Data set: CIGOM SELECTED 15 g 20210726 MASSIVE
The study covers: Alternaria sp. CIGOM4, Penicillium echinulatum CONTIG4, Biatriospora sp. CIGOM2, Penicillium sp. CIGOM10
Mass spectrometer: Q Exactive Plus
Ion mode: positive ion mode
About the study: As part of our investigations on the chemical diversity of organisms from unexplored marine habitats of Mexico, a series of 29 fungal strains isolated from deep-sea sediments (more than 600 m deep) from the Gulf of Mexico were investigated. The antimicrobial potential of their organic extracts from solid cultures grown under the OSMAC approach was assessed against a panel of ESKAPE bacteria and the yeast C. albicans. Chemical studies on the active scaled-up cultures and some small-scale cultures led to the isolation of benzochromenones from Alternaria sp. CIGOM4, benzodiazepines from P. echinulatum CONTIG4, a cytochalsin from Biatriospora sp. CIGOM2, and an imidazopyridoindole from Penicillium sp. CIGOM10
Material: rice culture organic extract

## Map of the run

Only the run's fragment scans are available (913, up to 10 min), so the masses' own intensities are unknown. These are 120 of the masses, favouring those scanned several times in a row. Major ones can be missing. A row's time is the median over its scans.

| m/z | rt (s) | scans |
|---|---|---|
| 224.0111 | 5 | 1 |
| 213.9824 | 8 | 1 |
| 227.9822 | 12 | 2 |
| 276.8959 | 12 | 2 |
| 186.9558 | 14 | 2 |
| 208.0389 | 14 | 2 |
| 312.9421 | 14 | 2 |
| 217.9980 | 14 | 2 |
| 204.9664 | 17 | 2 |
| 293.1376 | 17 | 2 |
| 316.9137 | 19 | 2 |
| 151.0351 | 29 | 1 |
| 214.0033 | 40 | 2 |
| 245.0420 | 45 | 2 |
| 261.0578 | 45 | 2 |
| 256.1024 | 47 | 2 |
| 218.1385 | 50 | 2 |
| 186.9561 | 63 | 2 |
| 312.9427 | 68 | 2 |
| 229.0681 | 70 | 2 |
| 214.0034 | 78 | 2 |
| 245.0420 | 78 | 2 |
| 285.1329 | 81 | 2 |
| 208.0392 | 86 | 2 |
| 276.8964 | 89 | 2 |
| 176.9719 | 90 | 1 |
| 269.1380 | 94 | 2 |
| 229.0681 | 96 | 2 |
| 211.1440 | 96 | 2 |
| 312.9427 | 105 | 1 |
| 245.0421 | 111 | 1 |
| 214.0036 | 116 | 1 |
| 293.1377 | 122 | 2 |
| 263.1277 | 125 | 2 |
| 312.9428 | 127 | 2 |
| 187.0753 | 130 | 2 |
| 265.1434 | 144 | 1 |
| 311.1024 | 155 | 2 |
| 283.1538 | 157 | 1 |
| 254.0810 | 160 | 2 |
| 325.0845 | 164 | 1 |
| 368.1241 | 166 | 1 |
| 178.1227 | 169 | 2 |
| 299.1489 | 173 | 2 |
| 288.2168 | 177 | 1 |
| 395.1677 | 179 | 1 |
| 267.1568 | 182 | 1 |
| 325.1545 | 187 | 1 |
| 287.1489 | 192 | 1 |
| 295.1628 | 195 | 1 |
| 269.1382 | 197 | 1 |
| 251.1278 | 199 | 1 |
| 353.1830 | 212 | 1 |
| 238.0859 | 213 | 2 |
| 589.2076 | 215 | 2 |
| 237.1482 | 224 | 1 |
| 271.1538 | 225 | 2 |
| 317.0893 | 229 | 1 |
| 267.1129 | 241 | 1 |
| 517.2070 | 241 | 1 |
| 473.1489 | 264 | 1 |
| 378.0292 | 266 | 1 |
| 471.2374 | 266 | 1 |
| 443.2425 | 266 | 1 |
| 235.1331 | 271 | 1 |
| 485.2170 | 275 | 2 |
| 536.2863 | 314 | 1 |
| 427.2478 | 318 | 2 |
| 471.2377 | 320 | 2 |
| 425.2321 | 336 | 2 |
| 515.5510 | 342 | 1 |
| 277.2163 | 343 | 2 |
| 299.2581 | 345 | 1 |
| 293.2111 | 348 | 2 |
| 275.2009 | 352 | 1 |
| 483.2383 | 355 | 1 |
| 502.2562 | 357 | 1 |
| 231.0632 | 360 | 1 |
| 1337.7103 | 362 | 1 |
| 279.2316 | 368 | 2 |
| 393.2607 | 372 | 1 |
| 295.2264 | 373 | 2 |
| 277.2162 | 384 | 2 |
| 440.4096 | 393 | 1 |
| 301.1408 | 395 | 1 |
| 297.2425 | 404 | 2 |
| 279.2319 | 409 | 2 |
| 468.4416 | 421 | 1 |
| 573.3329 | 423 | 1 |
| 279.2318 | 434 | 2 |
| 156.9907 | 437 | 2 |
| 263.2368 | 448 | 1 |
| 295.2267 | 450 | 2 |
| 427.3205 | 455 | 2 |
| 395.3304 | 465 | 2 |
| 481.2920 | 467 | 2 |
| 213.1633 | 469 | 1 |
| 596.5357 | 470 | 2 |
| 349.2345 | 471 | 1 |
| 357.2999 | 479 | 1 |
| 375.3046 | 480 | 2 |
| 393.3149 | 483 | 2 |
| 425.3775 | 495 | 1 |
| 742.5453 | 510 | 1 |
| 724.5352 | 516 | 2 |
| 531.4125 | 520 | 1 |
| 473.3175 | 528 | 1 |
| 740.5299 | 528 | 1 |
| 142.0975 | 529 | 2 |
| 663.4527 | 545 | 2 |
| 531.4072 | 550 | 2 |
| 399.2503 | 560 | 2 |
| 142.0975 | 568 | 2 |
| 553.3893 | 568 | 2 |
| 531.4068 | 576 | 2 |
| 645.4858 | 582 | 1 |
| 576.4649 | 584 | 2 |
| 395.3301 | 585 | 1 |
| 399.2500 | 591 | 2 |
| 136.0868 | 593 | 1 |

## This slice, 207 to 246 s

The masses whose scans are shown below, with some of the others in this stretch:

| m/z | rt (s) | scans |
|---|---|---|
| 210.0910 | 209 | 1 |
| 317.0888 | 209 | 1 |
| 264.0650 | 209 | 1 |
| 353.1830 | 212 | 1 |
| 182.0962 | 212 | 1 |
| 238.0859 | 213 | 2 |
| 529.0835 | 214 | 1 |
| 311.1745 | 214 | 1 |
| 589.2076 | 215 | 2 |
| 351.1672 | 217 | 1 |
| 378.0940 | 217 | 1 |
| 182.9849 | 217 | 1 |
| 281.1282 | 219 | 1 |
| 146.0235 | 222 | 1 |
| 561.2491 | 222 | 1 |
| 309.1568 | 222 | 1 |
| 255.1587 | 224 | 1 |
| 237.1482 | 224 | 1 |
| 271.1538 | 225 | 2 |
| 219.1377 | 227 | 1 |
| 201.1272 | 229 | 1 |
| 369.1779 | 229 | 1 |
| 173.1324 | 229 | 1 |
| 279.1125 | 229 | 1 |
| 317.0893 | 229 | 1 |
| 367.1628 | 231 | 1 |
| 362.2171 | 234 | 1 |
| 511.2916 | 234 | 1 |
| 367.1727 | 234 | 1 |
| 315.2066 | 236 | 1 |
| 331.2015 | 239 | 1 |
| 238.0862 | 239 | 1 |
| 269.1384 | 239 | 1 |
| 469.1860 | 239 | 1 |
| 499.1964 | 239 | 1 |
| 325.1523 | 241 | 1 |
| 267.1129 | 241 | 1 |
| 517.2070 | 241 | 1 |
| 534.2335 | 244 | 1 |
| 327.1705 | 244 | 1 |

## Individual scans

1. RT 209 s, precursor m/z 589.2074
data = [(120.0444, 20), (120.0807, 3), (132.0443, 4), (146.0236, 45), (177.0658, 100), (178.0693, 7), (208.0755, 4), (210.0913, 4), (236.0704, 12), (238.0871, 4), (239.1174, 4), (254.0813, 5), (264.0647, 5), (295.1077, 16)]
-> The ion is C34H29N4O6+. Class: Benzodiazepines.

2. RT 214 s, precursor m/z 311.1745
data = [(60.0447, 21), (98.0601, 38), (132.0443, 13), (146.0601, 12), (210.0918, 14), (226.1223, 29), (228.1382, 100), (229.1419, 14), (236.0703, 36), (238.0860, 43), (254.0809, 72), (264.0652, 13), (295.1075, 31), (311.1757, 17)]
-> Fragments with one fitting formula: 98.0601 C5H8NO+, 60.0447 C2H6NO+.

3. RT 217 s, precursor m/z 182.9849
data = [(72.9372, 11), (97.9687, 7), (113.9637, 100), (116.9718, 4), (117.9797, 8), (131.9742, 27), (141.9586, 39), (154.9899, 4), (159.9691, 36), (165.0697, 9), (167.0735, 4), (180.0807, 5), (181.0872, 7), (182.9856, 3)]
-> Likely inorganic or metal-containing ion.

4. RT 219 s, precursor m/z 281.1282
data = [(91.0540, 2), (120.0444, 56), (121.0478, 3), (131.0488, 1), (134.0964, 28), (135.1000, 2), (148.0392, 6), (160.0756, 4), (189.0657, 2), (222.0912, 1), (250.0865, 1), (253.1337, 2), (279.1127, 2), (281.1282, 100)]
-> C17H16N2O2, seen as [M+H]+. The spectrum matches cyclopeptine, c1(CC2C(=O)Nc3ccccc3C(=O)N2C)ccccc1 (MSI level 2).

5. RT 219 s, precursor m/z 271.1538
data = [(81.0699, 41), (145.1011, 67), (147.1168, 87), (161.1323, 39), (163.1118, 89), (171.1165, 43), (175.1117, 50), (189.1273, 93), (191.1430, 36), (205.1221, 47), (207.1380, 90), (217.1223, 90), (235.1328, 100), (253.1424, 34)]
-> Assigned product ions: 235.1328 C14H19O3+, 207.1380 C13H19O2+, 189.1273 C13H17O+. The ion is C14H23O5+.

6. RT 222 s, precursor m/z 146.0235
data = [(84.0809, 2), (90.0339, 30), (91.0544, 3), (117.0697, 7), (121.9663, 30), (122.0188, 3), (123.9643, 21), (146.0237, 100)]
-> Likely inorganic or metal-containing ion.

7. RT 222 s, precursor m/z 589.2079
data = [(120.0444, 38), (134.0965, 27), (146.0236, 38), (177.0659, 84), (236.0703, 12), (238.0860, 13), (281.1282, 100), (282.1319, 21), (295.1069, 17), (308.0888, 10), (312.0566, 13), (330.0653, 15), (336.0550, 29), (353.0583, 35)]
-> [2M+H]+ of C17H14N2O3, probably cyclopenin, CN1C(=O)c2ccccc2N=C(O)C12OC2c1ccccc1. Another ion of the same compound would help confirm this.

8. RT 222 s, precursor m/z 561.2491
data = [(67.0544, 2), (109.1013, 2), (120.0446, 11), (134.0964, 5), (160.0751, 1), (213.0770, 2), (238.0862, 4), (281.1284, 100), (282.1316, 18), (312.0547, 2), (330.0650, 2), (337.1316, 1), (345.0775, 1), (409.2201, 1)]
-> Appears at about the same time as scan 4, and together they fit one molecule, C17H16N2O2, as [M+H]+ there and [2M+H]+ here. [2M+H]+ of C17H16N2O2, probably cyclopeptine, CN1C(=O)c2ccccc2NC(=O)C1Cc1ccccc1. Another ion of the same compound would help confirm this.

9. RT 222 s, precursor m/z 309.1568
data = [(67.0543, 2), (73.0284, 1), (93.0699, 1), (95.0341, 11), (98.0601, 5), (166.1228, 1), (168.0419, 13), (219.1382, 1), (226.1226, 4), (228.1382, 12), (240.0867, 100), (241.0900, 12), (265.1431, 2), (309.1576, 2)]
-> Ion formula probably C17H22N2NaO2+. Another ion of the same compound would help confirm this.

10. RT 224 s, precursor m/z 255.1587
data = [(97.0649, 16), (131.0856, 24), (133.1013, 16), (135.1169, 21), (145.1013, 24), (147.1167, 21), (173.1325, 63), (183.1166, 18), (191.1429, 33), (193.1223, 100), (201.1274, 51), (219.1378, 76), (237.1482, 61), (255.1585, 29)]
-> Likely formula C14H22O4 ([M+H]+, ion C14H23O4+).
Structure candidates for C14H22O4 [M+H]+, most likely first:
Palitantin, CCCC=CC=CC1CC(O)C(O)C(=O)C1CO (39%)
something else (61%)

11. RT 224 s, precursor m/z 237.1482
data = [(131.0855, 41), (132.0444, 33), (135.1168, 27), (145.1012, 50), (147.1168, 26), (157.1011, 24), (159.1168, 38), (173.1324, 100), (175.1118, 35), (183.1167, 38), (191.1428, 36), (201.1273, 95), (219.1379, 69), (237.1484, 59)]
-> Comes out with scan 10, and the two masses fit one molecule, C14H22O4, as [M+H]+ there and [M+H-H2O]+ here. So this ion is probably C14H21O3+.

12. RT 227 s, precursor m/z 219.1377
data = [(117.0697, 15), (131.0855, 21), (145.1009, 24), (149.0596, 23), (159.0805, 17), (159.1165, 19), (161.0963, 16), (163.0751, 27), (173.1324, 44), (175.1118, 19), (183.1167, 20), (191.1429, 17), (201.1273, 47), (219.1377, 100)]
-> Elutes with scan 10, and the two masses fit one molecule, C14H22O4, as [M+H]+ there and [M+H-2H2O]+ here. The ion is then C14H19O2+.

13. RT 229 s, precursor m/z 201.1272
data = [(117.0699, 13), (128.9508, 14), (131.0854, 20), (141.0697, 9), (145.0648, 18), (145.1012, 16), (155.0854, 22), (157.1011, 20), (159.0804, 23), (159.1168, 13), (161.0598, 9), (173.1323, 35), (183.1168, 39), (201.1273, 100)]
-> The ion is C14H17O+.

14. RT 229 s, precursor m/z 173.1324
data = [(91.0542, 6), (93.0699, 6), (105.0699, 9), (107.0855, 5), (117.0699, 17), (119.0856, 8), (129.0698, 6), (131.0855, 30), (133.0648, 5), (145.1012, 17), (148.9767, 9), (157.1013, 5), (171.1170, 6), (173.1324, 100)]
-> The ion is C13H17+.
Structure candidates, most likely first:
1,1,6-Trimethyl-1,2-dihydronaphthalene, Cc1ccc2c(c1)C=CCC2(C)C as [M+H]+ (19%)
4,6,7-trimethyl-1,2,3,4-tetrahydronaphthalen-1-ol, Cc1cc2c(cc1C)C(O)CCC2C as [M+H-H2O]+ (9%)
2,2,4,7-tetramethyl-1,3-dihydroinden-1-ol, Cc1ccc(C)c2c1CC(C)(C)C2O as [M+H-H2O]+ (5%)
something else (67%)

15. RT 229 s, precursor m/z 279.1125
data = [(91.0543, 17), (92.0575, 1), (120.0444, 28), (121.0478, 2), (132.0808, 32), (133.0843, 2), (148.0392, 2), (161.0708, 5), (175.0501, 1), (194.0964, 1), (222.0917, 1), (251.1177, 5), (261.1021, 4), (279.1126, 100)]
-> Losses: H2O (water) to 261.1021, CO (carbon monoxide) to 251.1177. Diagnostic: 91.0543 benzyl/tropylium. Putatively 3-benzylidene-4-methyl-1H-1,4-benzodiazepine-2,5-dione (C17H14N2O2, [M+H]+): CN1C(=O)c2ccccc2NC(=O)C1=Cc1ccccc1

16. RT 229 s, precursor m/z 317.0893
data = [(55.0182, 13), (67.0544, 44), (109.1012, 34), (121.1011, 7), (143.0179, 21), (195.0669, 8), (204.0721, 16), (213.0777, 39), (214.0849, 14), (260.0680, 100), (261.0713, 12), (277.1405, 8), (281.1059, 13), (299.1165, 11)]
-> [M+Na]+ of C17H14N2O3, probably cyclopenin, CN1C(=O)c2ccccc2N=C(O)C12OC2c1ccccc1. Class: Benzodiazepines. Another ion of the same compound would help confirm this.

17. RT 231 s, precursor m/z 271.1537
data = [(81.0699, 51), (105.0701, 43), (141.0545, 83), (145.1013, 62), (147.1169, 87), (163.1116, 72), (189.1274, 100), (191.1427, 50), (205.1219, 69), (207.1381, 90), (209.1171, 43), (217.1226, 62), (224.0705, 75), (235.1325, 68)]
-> Likely formula C14H22O5 ([M+H]+, ion C14H23O5+).

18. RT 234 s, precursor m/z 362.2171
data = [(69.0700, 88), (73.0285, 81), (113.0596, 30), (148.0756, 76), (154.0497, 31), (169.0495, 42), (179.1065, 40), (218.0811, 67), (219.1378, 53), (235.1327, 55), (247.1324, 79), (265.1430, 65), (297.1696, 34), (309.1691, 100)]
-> Assigned ions: 309.1691 C17H25O5+, 265.1430 C15H21O4+, 247.1324 C15H19O3+, 148.0756 C9H10NO+, 73.0285 C3H5O2+, 69.0700 C5H9+. Ion formula probably C17H32NO7+.

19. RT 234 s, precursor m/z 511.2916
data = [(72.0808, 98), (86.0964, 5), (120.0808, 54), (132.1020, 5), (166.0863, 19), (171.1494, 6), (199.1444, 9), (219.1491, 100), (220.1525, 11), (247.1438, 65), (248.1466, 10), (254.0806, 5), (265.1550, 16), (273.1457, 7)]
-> The ion is C28H39N4O5+.

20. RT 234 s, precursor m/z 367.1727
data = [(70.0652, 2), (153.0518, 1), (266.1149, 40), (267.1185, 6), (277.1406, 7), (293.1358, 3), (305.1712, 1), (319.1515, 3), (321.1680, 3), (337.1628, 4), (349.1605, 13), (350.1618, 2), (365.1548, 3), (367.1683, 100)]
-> Mass differences fit CH2O to 337.1628. Fragments with one fitting formula: 70.0652 C4H8N+.

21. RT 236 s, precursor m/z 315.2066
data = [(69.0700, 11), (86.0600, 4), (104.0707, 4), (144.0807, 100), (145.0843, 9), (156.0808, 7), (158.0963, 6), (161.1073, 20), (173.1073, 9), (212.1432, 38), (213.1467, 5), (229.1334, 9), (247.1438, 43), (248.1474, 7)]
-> Likely formula C19H26N2O2 ([M+H]+, ion C19H27N2O2+).
Structure candidates for C19H26N2O2 [M+H]+, most likely first:
C=CC(C)(C)c1[nH]c2ccccc2c1CCNC(=O)CCCO (in silico) (14%)
something else (86%)

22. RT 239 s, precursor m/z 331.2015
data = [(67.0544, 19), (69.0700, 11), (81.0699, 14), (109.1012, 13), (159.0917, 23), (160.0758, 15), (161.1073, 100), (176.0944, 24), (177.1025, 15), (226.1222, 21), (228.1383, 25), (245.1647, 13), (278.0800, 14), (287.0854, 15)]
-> Ion formula probably C19H27N2O3+.

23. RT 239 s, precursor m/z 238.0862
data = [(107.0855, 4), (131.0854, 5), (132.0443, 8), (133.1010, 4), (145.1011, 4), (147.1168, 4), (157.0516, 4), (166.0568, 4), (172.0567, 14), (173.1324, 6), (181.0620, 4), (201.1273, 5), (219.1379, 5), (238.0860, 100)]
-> Unknown.

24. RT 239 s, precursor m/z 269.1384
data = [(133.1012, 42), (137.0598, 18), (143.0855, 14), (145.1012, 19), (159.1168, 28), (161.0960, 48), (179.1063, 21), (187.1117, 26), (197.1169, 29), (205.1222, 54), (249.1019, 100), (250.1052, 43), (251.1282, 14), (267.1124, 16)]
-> Likely formula C14H20O5 ([M+H]+, ion C14H21O5+).

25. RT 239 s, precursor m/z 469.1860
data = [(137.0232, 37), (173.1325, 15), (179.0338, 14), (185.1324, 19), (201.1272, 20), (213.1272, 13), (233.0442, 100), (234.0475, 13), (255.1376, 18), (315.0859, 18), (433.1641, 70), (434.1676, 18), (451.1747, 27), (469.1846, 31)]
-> Assigned product ions: 451.1747 C26H27O7+, 433.1641 C26H25O6+, 233.0442 C12H9O5+, 137.0232 C7H5O3+. Ion formula probably C26H29O8+.

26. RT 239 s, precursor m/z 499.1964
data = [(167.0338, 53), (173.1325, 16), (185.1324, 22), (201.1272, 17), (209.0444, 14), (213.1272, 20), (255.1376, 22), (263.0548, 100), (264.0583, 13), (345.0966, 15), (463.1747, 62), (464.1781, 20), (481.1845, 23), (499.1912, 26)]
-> Ion formula probably C27H31O9+.

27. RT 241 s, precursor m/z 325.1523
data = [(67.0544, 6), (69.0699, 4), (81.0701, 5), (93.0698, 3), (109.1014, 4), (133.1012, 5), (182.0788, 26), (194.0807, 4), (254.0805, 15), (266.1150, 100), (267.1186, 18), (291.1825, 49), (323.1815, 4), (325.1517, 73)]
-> Peaks explained: 266.1150 C15H17NNaO2+, 182.0788 C7H13NNaO3+. Ion formula probably C17H22N2NaO3+.

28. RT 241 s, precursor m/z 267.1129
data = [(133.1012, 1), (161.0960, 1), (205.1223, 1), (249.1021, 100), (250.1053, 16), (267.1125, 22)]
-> Likely formula C16H14N2O2 ([M+H]+, ion C16H15N2O2+).

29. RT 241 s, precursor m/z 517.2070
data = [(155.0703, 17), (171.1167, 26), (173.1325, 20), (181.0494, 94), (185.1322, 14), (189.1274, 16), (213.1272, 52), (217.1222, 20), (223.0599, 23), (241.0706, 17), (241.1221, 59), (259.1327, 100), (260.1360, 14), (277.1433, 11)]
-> Fragment formulas: 259.1327 C16H19O3+, 181.0494 C9H9O4+. Ion formula probably C27H33O10+.

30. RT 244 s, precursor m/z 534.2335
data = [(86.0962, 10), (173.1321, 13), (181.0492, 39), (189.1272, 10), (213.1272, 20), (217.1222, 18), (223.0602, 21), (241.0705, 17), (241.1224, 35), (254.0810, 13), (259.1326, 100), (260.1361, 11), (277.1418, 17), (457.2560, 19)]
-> Fragments: 259.1326 C16H19O3+, 241.1224 C16H17O2+, 223.0602 C11H11O5+, 217.1222 C14H17O2+, 213.1272 C15H17O+, 181.0492 C9H9O4+. Ion formula probably C27H36NO10+.

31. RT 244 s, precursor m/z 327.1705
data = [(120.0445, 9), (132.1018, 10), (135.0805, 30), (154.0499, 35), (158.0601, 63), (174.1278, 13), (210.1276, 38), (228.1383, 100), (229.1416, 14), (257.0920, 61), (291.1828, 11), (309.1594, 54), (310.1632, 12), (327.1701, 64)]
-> Ion formula probably C19H23N2O3+.

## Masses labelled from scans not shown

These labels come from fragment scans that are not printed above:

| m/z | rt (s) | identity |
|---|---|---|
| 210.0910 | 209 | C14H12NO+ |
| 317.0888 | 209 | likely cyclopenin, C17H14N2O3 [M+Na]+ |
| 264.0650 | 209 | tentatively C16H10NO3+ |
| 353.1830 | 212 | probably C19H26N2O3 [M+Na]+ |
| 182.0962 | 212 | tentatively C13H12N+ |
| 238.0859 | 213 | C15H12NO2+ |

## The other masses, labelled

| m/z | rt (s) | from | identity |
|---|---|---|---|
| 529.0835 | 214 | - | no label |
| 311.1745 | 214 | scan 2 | no label |
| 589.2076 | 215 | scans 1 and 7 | likely cyclopenin, C17H14N2O3 [2M+H]+ |
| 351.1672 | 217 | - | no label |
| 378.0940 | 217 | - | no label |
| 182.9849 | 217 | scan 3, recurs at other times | probably an inorganic or metal-containing ion (perhaps background, or a peak's tail) |
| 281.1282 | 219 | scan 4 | putatively cyclopeptine, C17H16N2O2 [M+H]+ |
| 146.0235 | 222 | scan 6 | probably an inorganic or metal-containing ion |
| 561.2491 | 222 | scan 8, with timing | probably [2M+H]+ of the molecule that gives 281.1282 (putatively cyclopeptine) |
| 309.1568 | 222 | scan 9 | tentatively C17H22N2NaO2+ |
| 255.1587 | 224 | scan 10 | probably C14H22O4 [M+H]+ |
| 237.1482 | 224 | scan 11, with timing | probably [M+H-H2O]+ of the molecule that gives 255.1587 (C14H22O4) |
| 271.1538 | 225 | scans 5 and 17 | probably C14H22O5 [M+H]+ |
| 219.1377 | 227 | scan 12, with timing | probably [M+H-2H2O]+ of the molecule that gives 255.1587 (C14H22O4) |
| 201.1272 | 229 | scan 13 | C14H17O+ |
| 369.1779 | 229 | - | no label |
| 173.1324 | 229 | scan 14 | C13H17+ |
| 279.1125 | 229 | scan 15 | putatively 3-benzylidene-4-methyl-1H-1,4-benzodiazepine-2,5-dione, C17H14N2O2 [M+H]+ |
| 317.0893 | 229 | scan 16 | likely cyclopenin, C17H14N2O3 [M+Na]+ |
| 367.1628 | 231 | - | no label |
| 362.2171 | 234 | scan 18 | tentatively C17H32NO7+ |
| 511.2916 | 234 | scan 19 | C28H39N4O5+ |
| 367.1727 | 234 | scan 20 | no label |
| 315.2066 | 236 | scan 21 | probably C19H26N2O2 [M+H]+ |
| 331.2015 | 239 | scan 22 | tentatively C19H27N2O3+ |
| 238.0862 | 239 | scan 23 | no label |
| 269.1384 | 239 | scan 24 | probably C14H20O5 [M+H]+ |
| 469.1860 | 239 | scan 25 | tentatively C26H29O8+ |
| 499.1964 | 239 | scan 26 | tentatively C27H31O9+ |
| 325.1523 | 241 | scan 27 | tentatively C17H22N2NaO3+ |
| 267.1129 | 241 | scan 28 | probably C16H14N2O2 [M+H]+ |
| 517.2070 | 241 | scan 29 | tentatively C27H33O10+ |
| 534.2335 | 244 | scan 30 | tentatively C27H36NO10+ |
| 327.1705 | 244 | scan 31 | tentatively C19H23N2O3+ |

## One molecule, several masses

- At 219 s, 2 masses probably come from one molecule, putatively cyclopeptine (C17H16N2O2): 281.1282 [M+H]+ and 561.2491 [2M+H]+.
- At 224 s, 3 masses probably come from one molecule, C14H22O4: 255.1587 [M+H]+, 237.1482 [M+H-H2O]+ and 219.1377 [M+H-2H2O]+.